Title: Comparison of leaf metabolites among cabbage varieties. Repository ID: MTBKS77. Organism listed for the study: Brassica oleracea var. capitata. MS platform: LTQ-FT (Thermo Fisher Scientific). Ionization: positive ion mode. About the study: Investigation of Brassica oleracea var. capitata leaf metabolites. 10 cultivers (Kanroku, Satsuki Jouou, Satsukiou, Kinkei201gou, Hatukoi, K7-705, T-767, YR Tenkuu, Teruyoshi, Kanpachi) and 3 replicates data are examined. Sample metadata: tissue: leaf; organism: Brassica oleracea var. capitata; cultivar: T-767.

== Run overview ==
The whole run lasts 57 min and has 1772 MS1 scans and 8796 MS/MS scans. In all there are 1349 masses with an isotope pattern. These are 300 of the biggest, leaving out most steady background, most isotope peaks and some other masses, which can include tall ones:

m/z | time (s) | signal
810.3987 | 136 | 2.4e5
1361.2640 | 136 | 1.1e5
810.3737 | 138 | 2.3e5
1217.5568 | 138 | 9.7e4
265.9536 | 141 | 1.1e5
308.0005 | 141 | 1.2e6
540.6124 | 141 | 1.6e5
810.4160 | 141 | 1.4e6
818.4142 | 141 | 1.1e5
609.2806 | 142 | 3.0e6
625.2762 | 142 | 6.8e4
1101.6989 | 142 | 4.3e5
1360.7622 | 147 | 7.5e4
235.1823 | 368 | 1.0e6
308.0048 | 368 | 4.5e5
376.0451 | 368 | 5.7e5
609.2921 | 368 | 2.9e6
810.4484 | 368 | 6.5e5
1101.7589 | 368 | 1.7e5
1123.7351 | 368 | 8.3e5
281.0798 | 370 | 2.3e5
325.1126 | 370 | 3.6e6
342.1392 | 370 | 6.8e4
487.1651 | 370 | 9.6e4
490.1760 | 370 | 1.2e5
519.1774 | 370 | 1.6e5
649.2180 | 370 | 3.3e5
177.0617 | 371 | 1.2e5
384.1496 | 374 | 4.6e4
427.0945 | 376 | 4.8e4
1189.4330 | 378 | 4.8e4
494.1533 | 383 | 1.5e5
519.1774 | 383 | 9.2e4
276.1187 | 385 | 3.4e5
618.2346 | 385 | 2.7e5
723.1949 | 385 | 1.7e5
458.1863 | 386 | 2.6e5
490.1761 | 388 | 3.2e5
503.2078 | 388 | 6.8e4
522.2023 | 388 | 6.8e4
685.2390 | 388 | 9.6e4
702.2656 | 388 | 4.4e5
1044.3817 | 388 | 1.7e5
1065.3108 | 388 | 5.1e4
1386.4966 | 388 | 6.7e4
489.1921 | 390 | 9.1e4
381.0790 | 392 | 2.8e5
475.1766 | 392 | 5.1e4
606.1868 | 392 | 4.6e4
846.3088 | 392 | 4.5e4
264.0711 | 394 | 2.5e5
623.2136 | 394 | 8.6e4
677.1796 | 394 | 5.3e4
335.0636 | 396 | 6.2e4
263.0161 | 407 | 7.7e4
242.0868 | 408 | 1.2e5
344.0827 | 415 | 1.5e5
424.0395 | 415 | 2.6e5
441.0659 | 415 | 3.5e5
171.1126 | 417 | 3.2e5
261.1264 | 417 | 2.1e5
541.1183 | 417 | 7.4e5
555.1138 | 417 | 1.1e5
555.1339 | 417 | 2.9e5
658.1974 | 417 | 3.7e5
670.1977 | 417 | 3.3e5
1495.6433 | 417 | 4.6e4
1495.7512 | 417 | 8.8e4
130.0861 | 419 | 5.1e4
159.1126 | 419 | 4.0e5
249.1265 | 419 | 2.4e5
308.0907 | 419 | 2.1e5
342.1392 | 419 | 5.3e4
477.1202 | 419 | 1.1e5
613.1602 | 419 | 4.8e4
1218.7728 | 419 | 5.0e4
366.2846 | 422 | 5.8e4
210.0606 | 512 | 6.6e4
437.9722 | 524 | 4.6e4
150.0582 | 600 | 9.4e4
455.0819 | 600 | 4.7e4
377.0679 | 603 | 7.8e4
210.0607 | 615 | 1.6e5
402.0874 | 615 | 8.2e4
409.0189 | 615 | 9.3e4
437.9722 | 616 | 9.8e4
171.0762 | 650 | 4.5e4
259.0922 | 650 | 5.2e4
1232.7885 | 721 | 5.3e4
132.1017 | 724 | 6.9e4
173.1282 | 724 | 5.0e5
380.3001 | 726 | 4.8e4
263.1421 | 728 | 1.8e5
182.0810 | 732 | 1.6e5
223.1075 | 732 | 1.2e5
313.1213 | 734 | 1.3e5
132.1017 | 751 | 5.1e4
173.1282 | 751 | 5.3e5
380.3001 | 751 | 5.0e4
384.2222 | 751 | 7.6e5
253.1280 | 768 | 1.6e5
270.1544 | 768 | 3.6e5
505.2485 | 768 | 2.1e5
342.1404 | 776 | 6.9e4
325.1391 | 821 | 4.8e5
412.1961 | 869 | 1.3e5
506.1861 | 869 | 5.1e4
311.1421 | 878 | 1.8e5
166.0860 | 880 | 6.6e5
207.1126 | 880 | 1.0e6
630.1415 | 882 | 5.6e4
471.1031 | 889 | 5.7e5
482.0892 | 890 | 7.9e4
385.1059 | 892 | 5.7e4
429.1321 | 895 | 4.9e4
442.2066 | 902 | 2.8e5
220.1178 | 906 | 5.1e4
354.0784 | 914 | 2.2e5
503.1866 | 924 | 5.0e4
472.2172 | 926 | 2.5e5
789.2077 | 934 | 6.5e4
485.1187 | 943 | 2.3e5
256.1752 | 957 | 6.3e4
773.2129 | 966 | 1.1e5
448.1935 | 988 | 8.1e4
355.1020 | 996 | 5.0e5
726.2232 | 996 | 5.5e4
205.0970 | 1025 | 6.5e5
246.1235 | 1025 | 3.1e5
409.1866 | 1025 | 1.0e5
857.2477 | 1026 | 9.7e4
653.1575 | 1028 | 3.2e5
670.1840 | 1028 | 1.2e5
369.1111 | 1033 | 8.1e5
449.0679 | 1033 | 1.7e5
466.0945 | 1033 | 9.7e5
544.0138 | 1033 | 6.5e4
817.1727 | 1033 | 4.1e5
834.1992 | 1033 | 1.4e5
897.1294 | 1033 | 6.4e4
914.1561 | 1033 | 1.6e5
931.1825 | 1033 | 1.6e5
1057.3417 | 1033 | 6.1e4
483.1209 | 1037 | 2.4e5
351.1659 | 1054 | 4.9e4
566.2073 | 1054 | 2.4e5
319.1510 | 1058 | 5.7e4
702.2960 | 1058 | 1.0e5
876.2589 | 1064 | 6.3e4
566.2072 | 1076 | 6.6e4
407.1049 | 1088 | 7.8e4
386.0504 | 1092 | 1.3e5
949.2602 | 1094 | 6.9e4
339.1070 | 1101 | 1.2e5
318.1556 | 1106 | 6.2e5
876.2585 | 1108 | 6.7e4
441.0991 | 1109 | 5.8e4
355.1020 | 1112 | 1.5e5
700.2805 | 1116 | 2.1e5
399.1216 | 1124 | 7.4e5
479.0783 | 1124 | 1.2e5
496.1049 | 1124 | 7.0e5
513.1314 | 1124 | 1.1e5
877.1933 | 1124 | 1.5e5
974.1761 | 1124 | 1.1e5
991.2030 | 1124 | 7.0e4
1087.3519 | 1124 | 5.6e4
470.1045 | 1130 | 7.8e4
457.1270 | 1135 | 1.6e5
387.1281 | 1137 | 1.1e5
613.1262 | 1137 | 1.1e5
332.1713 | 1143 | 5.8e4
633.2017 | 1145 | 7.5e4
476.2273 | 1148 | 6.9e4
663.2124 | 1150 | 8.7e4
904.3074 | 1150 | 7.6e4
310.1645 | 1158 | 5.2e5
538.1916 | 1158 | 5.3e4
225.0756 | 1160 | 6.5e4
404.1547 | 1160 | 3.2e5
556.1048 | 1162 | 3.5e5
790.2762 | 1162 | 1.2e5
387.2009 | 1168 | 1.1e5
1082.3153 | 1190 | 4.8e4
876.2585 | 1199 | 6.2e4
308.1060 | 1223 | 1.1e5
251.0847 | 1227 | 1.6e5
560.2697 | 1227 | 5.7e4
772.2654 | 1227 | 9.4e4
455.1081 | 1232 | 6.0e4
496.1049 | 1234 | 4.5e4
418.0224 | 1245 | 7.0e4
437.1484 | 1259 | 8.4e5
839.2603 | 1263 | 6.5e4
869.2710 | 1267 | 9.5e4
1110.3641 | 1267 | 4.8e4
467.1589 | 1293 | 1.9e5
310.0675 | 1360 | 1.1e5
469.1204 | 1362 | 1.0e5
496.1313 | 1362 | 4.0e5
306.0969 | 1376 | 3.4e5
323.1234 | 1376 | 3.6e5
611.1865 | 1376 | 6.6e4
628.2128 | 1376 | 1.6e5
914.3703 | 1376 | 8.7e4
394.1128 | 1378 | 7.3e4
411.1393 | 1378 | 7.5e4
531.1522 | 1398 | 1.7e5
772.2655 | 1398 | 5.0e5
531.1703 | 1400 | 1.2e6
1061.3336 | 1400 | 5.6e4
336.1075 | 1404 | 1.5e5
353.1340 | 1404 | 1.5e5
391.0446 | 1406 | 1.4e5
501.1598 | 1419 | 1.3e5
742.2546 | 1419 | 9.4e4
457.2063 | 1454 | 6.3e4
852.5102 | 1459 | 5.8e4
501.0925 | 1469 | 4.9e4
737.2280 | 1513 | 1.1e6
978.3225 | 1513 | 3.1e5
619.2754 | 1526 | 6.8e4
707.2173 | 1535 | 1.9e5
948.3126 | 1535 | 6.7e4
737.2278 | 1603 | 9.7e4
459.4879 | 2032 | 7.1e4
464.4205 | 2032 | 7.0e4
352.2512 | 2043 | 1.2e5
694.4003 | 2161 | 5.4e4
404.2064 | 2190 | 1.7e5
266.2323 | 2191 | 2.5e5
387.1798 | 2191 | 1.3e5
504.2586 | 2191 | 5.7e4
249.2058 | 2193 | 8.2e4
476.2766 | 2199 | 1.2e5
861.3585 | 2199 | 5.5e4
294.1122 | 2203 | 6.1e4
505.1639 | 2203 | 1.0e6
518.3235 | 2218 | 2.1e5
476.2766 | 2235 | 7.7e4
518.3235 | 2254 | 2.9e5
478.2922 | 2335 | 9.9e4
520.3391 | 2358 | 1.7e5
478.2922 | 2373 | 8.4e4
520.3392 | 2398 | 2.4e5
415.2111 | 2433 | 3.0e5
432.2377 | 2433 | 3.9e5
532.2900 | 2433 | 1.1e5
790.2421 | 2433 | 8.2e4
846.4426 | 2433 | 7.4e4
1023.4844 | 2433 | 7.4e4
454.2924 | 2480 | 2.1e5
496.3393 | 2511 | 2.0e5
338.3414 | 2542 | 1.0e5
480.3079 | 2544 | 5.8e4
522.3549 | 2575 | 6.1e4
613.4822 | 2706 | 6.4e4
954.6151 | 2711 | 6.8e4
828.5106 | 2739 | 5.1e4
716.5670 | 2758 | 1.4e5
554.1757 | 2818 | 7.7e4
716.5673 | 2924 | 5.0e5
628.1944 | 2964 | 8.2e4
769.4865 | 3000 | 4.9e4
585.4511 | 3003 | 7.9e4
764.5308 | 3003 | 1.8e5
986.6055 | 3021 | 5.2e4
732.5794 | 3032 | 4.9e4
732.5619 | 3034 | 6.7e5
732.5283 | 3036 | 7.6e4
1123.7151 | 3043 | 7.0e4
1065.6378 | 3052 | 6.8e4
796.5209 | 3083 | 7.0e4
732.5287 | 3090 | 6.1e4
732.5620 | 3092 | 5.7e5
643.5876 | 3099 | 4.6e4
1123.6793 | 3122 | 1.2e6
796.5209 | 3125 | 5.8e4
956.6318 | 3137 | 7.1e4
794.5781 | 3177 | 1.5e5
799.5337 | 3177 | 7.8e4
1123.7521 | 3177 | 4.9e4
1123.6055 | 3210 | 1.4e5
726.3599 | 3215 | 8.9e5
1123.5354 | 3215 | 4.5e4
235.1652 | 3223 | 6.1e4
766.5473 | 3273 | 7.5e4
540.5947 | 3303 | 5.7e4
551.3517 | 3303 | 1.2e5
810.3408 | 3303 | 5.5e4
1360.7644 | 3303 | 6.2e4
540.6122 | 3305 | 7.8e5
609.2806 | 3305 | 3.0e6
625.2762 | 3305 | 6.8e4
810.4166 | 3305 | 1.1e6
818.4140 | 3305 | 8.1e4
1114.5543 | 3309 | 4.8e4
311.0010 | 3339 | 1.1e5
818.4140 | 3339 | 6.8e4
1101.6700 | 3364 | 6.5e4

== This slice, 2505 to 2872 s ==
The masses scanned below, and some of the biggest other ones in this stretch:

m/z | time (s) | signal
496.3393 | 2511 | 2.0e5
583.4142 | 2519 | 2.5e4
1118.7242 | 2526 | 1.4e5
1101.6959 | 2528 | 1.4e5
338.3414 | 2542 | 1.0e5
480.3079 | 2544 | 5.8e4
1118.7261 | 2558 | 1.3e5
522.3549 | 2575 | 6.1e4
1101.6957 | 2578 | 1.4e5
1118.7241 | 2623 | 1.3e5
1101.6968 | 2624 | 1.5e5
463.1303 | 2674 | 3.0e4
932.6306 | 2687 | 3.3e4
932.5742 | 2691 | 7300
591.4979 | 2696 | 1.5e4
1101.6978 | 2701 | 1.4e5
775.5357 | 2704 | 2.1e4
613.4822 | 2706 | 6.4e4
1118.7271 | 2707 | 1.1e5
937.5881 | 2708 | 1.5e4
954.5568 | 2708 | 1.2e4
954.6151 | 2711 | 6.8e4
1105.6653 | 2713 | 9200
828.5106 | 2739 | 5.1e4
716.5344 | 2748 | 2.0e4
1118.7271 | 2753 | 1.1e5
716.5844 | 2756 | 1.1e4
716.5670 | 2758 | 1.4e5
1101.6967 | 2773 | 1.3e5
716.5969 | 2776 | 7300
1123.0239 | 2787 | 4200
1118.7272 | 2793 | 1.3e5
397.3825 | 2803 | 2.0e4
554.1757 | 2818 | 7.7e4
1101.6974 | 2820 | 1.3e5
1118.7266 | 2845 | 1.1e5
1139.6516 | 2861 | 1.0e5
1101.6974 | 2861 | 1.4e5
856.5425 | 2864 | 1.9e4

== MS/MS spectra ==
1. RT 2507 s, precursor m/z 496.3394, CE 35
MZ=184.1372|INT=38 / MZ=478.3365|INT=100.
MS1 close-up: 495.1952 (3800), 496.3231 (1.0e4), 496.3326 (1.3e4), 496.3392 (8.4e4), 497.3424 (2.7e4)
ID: Tentative composition C24H51NO7P+. A better scan would help confirm this. Much of the strong signal is not assigned to this ion.

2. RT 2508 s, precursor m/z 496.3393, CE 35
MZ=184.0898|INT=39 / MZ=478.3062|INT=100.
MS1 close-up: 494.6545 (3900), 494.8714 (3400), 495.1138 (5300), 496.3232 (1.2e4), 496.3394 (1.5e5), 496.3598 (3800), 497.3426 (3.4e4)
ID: Tentative composition C24H51NO7P+. A better scan would help confirm this.

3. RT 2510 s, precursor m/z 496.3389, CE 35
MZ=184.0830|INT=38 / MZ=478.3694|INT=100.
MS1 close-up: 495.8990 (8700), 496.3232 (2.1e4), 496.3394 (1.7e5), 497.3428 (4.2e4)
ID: Tentative composition C24H51NO7P+. A better scan would help confirm this. Much of the strong signal is not assigned to this ion.

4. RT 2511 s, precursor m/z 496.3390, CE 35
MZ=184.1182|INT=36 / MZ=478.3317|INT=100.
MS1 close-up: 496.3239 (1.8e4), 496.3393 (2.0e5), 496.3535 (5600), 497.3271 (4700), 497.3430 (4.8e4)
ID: Tentative composition C24H51NO7P+. A better scan would help confirm this.
Peaks: 478.3317 C24H49NO6P+

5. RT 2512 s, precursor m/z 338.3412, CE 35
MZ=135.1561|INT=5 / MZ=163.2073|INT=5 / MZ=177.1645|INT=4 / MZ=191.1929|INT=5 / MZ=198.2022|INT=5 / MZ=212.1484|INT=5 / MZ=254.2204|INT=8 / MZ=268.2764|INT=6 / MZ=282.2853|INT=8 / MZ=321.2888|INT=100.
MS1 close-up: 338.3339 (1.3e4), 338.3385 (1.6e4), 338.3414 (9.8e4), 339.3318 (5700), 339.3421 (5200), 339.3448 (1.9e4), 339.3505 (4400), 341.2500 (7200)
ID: Tentative composition C22H44NO+. A better scan would help confirm this. Much of the strong signal is not assigned to this ion.

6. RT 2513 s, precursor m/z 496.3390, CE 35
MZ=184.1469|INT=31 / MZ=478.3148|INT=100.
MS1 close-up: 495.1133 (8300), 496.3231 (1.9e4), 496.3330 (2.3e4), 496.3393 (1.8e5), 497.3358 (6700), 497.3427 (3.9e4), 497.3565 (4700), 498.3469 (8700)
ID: Tentative composition C24H51NO7P+. A better scan would help confirm this. Much of the strong signal is not assigned to this ion.

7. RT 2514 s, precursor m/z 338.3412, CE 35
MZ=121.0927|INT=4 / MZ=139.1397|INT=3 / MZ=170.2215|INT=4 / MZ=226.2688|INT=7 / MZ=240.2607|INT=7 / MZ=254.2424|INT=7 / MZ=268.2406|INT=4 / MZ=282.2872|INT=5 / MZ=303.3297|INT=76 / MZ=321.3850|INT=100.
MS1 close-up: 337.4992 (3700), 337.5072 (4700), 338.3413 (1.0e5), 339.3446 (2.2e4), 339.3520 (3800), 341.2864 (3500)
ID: Tentative composition C22H44NO+. A better scan would help confirm this. Much of the strong signal is not assigned to this ion.

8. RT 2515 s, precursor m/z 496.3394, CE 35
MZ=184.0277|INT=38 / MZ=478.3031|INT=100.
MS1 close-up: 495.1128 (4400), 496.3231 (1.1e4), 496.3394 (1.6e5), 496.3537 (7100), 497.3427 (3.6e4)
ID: Tentative composition C24H51NO7P+. A better scan would help confirm this.

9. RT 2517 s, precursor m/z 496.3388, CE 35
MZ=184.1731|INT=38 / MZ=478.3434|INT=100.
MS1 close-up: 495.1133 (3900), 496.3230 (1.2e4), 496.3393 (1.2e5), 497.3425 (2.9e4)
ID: Tentative composition C24H51NO7P+. A better scan would help confirm this. Much of the strong signal is not assigned to this ion.

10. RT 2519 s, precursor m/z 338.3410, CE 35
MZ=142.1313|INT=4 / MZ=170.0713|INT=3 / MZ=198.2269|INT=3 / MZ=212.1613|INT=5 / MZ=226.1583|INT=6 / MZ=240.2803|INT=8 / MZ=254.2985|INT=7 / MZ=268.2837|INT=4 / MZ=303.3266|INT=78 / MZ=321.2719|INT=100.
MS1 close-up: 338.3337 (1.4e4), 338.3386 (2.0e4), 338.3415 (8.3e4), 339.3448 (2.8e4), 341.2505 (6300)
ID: Tentative composition C22H44NO+. A better scan would help confirm this. Much of the strong signal is not assigned to this ion.

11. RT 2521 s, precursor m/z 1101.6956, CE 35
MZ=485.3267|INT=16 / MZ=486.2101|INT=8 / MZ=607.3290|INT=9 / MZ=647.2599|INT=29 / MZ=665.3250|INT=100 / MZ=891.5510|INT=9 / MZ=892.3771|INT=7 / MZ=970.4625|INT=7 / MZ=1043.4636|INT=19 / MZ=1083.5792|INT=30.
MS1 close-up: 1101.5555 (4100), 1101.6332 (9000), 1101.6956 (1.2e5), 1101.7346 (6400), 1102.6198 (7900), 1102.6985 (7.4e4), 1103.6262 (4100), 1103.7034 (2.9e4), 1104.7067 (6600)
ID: [M+H]+ of C60H92N8O11; a weak lead is Aureobasidin A, CCC(C)C1NC(=O)C2CCCN2C(=O)C(Cc2ccccc2)N(C)C(=O)C(Cc2ccccc2)NC(=O)C(C(C)C)N(C)C(=O)C(C(C)CC)OC(=O)C(C(C)(C)O)N(C)C(=O)C(CC(C)C)NC(=O)C(C(C)C)N(C)C1=O or something close to it.

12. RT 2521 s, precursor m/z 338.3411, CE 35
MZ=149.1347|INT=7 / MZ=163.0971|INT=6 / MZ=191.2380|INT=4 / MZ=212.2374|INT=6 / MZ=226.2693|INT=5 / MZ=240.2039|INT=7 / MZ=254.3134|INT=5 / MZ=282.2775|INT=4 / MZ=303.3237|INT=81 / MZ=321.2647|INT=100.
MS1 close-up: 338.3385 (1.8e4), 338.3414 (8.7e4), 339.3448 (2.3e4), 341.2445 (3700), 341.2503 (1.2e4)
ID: Tentative composition C22H44NO+. A better scan would help confirm this. Much of the strong signal is not assigned to this ion.

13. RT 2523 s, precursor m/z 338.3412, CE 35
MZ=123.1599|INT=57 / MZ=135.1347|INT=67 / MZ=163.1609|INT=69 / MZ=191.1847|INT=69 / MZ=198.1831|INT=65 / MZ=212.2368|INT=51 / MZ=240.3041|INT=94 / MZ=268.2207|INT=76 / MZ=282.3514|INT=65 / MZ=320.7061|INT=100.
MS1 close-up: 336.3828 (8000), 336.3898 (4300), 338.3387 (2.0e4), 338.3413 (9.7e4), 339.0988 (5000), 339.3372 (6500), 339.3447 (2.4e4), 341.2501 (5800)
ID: Tentative composition C22H44NO+. A better scan would help confirm this. Much of the strong signal is not assigned to this ion.

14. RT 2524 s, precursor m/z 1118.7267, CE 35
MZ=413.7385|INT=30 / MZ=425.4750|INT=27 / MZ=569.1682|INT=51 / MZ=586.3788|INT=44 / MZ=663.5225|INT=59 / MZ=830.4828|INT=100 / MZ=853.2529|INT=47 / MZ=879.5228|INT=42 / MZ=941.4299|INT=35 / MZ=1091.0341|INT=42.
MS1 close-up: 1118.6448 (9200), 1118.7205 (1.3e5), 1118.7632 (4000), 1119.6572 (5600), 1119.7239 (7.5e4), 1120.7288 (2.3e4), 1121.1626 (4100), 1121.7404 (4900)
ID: Tentative composition C60H96N9O11+. This ion alone may not settle the call. Much of the strong signal is not assigned to this ion.

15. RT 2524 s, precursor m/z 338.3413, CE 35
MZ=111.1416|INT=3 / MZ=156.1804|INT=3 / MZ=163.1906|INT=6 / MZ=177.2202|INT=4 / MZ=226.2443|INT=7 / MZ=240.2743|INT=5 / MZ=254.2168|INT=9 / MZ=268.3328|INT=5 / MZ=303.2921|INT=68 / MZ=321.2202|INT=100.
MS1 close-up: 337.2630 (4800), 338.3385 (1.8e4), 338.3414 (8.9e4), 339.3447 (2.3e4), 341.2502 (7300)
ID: Tentative composition C22H44NO+. A better scan would help confirm this. Much of the strong signal is not assigned to this ion.

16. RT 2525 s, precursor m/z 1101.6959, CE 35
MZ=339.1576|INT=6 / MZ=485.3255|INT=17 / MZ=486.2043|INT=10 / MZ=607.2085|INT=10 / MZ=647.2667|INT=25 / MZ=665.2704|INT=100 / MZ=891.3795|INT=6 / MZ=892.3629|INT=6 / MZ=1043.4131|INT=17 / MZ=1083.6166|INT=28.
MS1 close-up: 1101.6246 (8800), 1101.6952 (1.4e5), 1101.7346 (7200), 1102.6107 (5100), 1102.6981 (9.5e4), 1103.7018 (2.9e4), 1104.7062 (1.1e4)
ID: [M+H]+ of C60H92N8O11; a weak lead is Aureobasidin A, CCC(C)C1NC(=O)C2CCCN2C(=O)C(Cc2ccccc2)N(C)C(=O)C(Cc2ccccc2)NC(=O)C(C(C)C)N(C)C(=O)C(C(C)CC)OC(=O)C(C(C)(C)O)N(C)C(=O)C(CC(C)C)NC(=O)C(C(C)C)N(C)C1=O or something close to it. A better scan would help confirm this.

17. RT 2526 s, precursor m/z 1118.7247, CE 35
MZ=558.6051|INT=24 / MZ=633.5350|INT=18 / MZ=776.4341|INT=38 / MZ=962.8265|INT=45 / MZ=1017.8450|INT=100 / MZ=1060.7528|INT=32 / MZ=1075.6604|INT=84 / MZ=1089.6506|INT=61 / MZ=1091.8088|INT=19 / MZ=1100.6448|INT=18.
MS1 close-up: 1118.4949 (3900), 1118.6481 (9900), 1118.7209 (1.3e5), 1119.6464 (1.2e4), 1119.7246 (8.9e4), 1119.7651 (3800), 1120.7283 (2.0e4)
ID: Tentative composition C60H96N9O11+. This ion alone may not settle the call. Much of the strong signal is not assigned to this ion.

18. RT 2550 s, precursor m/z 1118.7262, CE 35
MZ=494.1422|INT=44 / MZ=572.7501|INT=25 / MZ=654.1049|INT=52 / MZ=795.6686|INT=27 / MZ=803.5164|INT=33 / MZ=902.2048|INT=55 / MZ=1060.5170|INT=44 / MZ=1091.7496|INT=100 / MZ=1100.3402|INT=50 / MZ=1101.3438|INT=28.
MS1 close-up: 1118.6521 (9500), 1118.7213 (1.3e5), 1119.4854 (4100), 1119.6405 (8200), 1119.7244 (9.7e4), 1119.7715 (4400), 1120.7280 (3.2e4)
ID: Tentative composition C60H96N9O11+. This ion alone may not settle the call. Much of the strong signal is not assigned to this ion.

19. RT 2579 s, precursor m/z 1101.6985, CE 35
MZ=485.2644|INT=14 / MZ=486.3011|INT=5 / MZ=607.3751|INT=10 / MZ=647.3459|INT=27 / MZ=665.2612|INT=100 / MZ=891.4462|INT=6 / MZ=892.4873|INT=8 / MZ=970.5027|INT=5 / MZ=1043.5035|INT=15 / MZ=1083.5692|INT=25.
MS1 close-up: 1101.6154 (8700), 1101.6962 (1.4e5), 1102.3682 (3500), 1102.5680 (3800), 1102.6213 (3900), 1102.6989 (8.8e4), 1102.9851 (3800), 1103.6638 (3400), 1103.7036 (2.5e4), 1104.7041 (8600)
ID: [M+H]+ of C60H92N8O11; a weak lead is Aureobasidin A, CCC(C)C1NC(=O)C2CCCN2C(=O)C(Cc2ccccc2)N(C)C(=O)C(Cc2ccccc2)NC(=O)C(C(C)C)N(C)C(=O)C(C(C)CC)OC(=O)C(C(C)(C)O)N(C)C(=O)C(CC(C)C)NC(=O)C(C(C)C)N(C)C1=O or something close to it.
Peaks: 892.4873 C46H66N7O11+

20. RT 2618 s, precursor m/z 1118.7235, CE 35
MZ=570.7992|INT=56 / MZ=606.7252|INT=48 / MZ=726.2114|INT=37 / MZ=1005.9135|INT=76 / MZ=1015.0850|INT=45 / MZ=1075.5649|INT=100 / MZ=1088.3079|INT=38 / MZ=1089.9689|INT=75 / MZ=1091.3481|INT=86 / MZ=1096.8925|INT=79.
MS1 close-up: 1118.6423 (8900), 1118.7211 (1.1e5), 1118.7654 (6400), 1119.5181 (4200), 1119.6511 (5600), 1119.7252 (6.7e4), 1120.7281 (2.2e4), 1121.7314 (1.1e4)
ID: Tentative composition C60H96N9O11+. This ion alone may not settle the call. Much of the strong signal is not assigned to this ion.

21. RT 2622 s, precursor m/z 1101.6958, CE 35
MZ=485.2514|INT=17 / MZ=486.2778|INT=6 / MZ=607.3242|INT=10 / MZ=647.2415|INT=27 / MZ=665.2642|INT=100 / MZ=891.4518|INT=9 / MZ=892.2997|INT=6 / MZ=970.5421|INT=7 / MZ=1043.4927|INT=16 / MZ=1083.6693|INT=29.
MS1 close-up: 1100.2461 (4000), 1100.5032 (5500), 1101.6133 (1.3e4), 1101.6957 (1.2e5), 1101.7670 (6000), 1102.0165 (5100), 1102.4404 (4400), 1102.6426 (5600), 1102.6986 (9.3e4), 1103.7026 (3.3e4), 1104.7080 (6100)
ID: [M+H]+ of C60H92N8O11; a weak lead is Aureobasidin A, CCC(C)C1NC(=O)C2CCCN2C(=O)C(Cc2ccccc2)N(C)C(=O)C(Cc2ccccc2)NC(=O)C(C(C)C)N(C)C(=O)C(C(C)CC)OC(=O)C(C(C)(C)O)N(C)C(=O)C(CC(C)C)NC(=O)C(C(C)C)N(C)C1=O or something close to it. A better scan would help confirm this.

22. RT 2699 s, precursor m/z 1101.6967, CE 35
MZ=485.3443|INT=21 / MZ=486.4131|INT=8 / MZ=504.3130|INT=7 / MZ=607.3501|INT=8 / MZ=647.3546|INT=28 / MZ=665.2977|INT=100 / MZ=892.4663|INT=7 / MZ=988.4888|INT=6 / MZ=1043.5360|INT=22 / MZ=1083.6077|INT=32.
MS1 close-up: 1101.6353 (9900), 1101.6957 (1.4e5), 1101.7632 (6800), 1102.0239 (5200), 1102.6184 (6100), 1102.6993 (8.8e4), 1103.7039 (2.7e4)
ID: [M+H]+ of C60H92N8O11; a weak lead is Aureobasidin A, CCC(C)C1NC(=O)C2CCCN2C(=O)C(Cc2ccccc2)N(C)C(=O)C(Cc2ccccc2)NC(=O)C(C(C)C)N(C)C(=O)C(C(C)CC)OC(=O)C(C(C)(C)O)N(C)C(=O)C(CC(C)C)NC(=O)C(C(C)C)N(C)C1=O or something close to it. A better scan would help confirm this.

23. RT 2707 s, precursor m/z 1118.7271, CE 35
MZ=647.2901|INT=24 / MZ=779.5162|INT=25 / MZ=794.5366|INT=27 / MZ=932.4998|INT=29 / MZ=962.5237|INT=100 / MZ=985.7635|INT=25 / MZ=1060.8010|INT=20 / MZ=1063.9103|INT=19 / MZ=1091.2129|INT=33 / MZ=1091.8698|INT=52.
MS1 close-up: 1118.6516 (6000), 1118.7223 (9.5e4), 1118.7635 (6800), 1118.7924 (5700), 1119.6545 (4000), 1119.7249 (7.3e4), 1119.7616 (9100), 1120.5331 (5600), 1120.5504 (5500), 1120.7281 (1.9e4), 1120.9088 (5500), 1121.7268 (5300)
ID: Tentative composition C60H96N9O11+. This ion alone may not settle the call. Much of the strong signal is not assigned to this ion.

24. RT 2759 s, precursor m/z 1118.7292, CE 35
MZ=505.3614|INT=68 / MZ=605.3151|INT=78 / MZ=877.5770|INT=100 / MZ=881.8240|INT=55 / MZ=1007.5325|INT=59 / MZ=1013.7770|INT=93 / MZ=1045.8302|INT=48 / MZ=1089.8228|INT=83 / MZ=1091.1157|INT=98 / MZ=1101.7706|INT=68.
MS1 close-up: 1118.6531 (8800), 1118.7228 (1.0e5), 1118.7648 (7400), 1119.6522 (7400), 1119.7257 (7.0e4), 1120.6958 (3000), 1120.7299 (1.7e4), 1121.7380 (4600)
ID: Tentative composition C60H96N9O11+. This ion alone may not settle the call. Much of the strong signal is not assigned to this ion.

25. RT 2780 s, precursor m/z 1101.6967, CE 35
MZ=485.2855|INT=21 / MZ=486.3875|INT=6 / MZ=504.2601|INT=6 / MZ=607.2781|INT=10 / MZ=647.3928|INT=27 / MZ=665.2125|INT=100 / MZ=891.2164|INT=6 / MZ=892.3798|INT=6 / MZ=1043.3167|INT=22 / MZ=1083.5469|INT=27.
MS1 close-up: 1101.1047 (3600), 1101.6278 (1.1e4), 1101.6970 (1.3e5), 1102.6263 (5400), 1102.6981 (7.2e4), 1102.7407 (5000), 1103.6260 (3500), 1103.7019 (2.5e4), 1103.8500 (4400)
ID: [M+H]+ of C60H92N8O11; a weak lead is Aureobasidin A, CCC(C)C1NC(=O)C2CCCN2C(=O)C(Cc2ccccc2)N(C)C(=O)C(Cc2ccccc2)NC(=O)C(C(C)C)N(C)C(=O)C(C(C)CC)OC(=O)C(C(C)(C)O)N(C)C(=O)C(CC(C)C)NC(=O)C(C(C)C)N(C)C1=O or something close to it. A better scan would help confirm this.

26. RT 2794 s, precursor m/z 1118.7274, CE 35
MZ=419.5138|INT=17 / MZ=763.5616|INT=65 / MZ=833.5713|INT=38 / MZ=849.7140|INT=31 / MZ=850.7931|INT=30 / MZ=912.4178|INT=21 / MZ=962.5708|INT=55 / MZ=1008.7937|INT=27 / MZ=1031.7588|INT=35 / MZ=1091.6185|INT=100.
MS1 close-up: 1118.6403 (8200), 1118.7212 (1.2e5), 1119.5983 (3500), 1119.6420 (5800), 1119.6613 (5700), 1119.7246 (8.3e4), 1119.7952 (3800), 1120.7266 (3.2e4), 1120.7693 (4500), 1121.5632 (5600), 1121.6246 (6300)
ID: Tentative composition C60H96N9O11+. This ion alone may not settle the call. Much of the strong signal is not assigned to this ion.

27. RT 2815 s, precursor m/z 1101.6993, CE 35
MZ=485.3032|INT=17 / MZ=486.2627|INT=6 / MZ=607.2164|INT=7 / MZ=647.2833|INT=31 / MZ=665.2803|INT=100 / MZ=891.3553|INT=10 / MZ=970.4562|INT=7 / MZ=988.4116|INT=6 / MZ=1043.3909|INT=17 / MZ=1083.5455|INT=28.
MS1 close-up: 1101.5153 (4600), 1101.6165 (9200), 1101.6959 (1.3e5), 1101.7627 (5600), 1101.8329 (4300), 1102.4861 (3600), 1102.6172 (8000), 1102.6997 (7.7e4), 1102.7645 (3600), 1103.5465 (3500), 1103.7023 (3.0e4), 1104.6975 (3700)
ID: Likely Aureobasidin A, CCC(C)C1NC(=O)C2CCCN2C(=O)C(Cc2ccccc2)N(C)C(=O)C(Cc2ccccc2)NC(=O)C(C(C)C)N(C)C(=O)C(C(C)CC)OC(=O)C(C(C)(C)O)N(C)C(=O)C(CC(C)C)NC(=O)C(C(C)C)N(C)C1=O or a close isomer (C60H92N8O11, [M+H]+). Class: Peptidomimetics. A better scan would help confirm this.
Peaks: 665.2803 C34H41N4O10+

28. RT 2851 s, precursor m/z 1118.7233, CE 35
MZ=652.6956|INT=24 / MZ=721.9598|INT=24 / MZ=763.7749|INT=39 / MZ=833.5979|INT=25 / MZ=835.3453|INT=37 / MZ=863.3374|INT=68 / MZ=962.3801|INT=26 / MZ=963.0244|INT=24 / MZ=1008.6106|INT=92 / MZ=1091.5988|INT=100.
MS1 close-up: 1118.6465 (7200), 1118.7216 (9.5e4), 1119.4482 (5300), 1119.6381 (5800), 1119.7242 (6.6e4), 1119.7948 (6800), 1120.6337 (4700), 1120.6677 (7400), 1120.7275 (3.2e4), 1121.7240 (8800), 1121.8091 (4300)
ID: Tentative composition C60H96N9O11+. This ion alone may not settle the call. Much of the strong signal is not assigned to this ion.

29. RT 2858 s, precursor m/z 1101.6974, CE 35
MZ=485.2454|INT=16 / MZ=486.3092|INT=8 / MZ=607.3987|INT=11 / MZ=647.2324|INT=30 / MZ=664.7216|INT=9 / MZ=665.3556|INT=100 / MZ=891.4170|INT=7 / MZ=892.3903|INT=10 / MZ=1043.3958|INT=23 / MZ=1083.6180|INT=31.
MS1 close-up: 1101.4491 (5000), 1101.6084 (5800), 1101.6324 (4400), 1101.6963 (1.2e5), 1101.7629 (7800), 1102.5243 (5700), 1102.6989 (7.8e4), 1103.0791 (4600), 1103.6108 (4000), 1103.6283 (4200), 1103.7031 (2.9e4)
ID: [M+H]+ of C60H92N8O11; a weak lead is Aureobasidin A, CCC(C)C1NC(=O)C2CCCN2C(=O)C(Cc2ccccc2)N(C)C(=O)C(Cc2ccccc2)NC(=O)C(C(C)C)N(C)C(=O)C(C(C)CC)OC(=O)C(C(C)(C)O)N(C)C(=O)C(CC(C)C)NC(=O)C(C(C)C)N(C)C1=O or something close to it.
Peaks: 647.2324 C33H35N4O10+

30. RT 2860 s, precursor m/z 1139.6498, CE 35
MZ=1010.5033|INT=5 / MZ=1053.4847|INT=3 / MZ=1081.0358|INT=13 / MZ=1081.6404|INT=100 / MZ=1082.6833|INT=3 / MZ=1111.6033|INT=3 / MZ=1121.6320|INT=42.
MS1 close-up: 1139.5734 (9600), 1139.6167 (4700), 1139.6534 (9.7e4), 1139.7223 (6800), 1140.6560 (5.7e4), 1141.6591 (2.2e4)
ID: [M+K]+ of C60H92N8O11; a weak lead is Aureobasidin A, CCC(C)C1NC(=O)C2CCCN2C(=O)C(Cc2ccccc2)N(C)C(=O)C(Cc2ccccc2)NC(=O)C(C(C)C)N(C)C(=O)C(C(C)CC)OC(=O)C(C(C)(C)O)N(C)C(=O)C(CC(C)C)NC(=O)C(C(C)C)N(C)C1=O or something close to it. This ion alone may not settle the call.
Peaks: 1121.6320 C60H90KN8O10+; 1010.5033 C52H73KN7O11+

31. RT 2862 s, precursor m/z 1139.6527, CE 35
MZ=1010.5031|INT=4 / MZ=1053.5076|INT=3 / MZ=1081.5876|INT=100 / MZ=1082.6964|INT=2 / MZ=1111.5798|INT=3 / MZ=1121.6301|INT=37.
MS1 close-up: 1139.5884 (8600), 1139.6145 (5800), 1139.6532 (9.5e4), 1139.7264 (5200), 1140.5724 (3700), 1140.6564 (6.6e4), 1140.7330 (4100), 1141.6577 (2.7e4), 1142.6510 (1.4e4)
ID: [M+K]+ of C60H92N8O11; a weak lead is Aureobasidin A, CCC(C)C1NC(=O)C2CCCN2C(=O)C(Cc2ccccc2)N(C)C(=O)C(Cc2ccccc2)NC(=O)C(C(C)C)N(C)C(=O)C(C(C)CC)OC(=O)C(C(C)(C)O)N(C)C(=O)C(CC(C)C)NC(=O)C(C(C)C)N(C)C1=O or something close to it. This ion alone may not settle the call.
Peaks: 1121.6301 C60H90KN8O10+; 1010.5031 C52H73KN7O11+

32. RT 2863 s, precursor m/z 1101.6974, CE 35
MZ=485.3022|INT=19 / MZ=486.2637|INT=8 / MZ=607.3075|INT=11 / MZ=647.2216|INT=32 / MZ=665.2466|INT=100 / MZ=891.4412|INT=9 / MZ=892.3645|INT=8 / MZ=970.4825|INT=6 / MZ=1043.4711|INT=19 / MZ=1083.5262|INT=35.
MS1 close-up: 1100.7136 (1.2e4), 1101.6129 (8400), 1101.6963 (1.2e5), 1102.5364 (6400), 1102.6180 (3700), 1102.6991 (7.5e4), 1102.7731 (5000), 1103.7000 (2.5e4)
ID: [M+H]+ of C60H92N8O11; a weak lead is Aureobasidin A, CCC(C)C1NC(=O)C2CCCN2C(=O)C(Cc2ccccc2)N(C)C(=O)C(Cc2ccccc2)NC(=O)C(C(C)C)N(C)C(=O)C(C(C)CC)OC(=O)C(C(C)(C)O)N(C)C(=O)C(CC(C)C)NC(=O)C(C(C)C)N(C)C1=O or something close to it.
Peaks: 665.2466 C33H37N4O11+

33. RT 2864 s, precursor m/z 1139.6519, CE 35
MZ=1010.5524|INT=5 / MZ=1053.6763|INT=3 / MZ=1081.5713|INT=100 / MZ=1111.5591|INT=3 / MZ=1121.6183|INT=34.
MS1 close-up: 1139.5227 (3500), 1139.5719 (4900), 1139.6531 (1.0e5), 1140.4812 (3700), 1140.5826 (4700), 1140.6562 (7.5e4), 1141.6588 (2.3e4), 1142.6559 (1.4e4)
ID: [M+K]+ of C60H92N8O11; a weak lead is Aureobasidin A, CCC(C)C1NC(=O)C2CCCN2C(=O)C(Cc2ccccc2)N(C)C(=O)C(Cc2ccccc2)NC(=O)C(C(C)C)N(C)C(=O)C(C(C)CC)OC(=O)C(C(C)(C)O)N(C)C(=O)C(CC(C)C)NC(=O)C(C(C)C)N(C)C1=O or something close to it. This ion alone may not settle the call.
Peaks: 1081.5713 C56H82KN8O11+

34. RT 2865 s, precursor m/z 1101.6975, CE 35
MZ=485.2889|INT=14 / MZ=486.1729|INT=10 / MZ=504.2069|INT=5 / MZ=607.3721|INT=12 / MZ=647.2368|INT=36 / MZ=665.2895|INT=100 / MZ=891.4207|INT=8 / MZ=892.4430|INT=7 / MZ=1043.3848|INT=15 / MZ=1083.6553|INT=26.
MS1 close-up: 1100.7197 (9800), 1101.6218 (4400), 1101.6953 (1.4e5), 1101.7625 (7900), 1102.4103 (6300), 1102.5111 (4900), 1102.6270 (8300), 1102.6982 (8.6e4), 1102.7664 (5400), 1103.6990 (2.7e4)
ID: [M+H]+ of C60H92N8O11; a weak lead is Aureobasidin A, CCC(C)C1NC(=O)C2CCCN2C(=O)C(Cc2ccccc2)N(C)C(=O)C(Cc2ccccc2)NC(=O)C(C(C)C)N(C)C(=O)C(C(C)CC)OC(=O)C(C(C)(C)O)N(C)C(=O)C(CC(C)C)NC(=O)C(C(C)C)N(C)C1=O or something close to it. A better scan would help confirm this.

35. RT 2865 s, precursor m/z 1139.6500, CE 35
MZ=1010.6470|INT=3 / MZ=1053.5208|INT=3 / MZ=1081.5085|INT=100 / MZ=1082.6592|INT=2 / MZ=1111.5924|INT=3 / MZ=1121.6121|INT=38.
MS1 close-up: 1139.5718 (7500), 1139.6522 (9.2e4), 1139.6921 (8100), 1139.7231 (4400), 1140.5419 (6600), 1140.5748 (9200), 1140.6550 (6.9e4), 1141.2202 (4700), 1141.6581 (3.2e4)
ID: Tentative composition C60H92KN8O11+. This ion alone may not settle the call. Much of the strong signal is not assigned to this ion.

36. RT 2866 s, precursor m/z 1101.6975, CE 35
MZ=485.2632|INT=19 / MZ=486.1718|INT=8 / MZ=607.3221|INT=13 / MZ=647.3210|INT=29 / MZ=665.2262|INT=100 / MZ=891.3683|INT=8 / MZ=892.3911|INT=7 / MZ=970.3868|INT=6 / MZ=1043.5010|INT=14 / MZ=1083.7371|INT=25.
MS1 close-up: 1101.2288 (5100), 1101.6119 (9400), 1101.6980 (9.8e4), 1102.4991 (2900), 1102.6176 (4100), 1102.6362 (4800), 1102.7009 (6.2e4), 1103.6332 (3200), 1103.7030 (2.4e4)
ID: [M+H]+ of C60H92N8O11; a weak lead is Aureobasidin A, CCC(C)C1NC(=O)C2CCCN2C(=O)C(Cc2ccccc2)N(C)C(=O)C(Cc2ccccc2)NC(=O)C(C(C)C)N(C)C(=O)C(C(C)CC)OC(=O)C(C(C)(C)O)N(C)C(=O)C(CC(C)C)NC(=O)C(C(C)C)N(C)C1=O or something close to it. A better scan would help confirm this.

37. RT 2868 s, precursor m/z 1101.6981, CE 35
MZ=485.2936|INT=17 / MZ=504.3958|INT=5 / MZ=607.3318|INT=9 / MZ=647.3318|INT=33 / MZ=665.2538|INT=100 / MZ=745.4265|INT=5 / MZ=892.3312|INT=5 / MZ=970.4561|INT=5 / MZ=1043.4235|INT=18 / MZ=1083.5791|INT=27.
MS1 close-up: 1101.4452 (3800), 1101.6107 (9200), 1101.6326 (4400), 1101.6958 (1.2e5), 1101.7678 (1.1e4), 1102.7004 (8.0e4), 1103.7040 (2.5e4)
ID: [M+H]+ of C60H92N8O11; a weak lead is Aureobasidin A, CCC(C)C1NC(=O)C2CCCN2C(=O)C(Cc2ccccc2)N(C)C(=O)C(Cc2ccccc2)NC(=O)C(C(C)C)N(C)C(=O)C(C(C)CC)OC(=O)C(C(C)(C)O)N(C)C(=O)C(CC(C)C)NC(=O)C(C(C)C)N(C)C1=O or something close to it.
Peaks: 665.2538 C32H37N6O10+

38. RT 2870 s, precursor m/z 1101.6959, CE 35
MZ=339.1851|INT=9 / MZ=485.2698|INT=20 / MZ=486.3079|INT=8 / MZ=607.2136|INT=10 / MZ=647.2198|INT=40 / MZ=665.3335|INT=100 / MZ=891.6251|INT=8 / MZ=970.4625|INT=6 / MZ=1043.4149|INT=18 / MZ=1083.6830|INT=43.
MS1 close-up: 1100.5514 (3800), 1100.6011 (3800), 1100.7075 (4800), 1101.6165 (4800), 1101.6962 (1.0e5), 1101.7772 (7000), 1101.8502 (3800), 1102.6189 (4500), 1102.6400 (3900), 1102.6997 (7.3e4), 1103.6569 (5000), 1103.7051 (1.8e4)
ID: [M+H]+ of C60H92N8O11; a weak lead is Aureobasidin A, CCC(C)C1NC(=O)C2CCCN2C(=O)C(Cc2ccccc2)N(C)C(=O)C(Cc2ccccc2)NC(=O)C(C(C)C)N(C)C(=O)C(C(C)CC)OC(=O)C(C(C)(C)O)N(C)C(=O)C(CC(C)C)NC(=O)C(C(C)C)N(C)C1=O or something close to it. A better scan would help confirm this.
Peaks: 1083.6830 C60H91N8O10+

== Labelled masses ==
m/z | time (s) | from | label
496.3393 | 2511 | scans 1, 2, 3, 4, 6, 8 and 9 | tentatively C24H51NO7P+ (the spectrum may be mixed)
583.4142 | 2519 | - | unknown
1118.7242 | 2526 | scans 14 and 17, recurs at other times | tentatively C60H96N9O11+ (the spectrum may be mixed) (perhaps background, or a peak's tail)
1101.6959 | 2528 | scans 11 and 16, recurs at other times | tentatively Aureobasidin A or an isomer, C60H92N8O11 [M+H]+ (perhaps background, or a peak's tail)
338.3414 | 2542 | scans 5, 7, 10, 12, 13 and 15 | tentatively C22H44NO+ (the spectrum may be mixed)
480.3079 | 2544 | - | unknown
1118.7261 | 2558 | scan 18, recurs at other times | tentatively C60H96N9O11+ (the spectrum may be mixed) (perhaps background, or a peak's tail)
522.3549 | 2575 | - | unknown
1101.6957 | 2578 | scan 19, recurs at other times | tentatively Aureobasidin A or an isomer, C60H92N8O11 [M+H]+ (perhaps background, or a peak's tail)
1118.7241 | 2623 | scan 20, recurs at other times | tentatively C60H96N9O11+ (the spectrum may be mixed) (perhaps background, or a peak's tail)
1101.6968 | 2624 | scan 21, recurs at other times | tentatively Aureobasidin A or an isomer, C60H92N8O11 [M+H]+ (perhaps background, or a peak's tail)
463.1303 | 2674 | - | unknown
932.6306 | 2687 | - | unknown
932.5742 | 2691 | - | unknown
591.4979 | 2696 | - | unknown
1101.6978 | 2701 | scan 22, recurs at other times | tentatively Aureobasidin A or an isomer, C60H92N8O11 [M+H]+ (perhaps background, or a peak's tail)
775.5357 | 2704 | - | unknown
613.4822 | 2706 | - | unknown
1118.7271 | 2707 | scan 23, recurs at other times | tentatively C60H96N9O11+ (the spectrum may be mixed) (perhaps background, or a peak's tail)
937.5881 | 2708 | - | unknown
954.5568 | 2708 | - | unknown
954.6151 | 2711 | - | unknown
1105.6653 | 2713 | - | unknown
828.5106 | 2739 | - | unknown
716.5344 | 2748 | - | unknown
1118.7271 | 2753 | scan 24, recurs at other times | tentatively C60H96N9O11+ (the spectrum may be mixed) (perhaps background, or a peak's tail)
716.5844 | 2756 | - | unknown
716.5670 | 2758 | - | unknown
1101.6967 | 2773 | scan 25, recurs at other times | tentatively Aureobasidin A or an isomer, C60H92N8O11 [M+H]+ (perhaps background, or a peak's tail)
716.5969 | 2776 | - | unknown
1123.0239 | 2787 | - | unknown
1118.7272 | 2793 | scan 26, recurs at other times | tentatively C60H96N9O11+ (the spectrum may be mixed) (perhaps background, or a peak's tail)
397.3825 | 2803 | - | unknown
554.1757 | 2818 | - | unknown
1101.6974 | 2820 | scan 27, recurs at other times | likely Aureobasidin A or an isomer, C60H92N8O11 [M+H]+ (perhaps background, or a peak's tail)
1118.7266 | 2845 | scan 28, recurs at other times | tentatively C60H96N9O11+ (the spectrum may be mixed) (perhaps background, or a peak's tail)
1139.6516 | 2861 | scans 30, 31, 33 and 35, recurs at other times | tentatively Aureobasidin A or an isomer, C60H92N8O11 [M+K]+ (perhaps background, or a peak's tail)
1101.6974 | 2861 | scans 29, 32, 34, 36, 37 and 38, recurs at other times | tentatively Aureobasidin A or an isomer, C60H92N8O11 [M+H]+ (perhaps background, or a peak's tail)
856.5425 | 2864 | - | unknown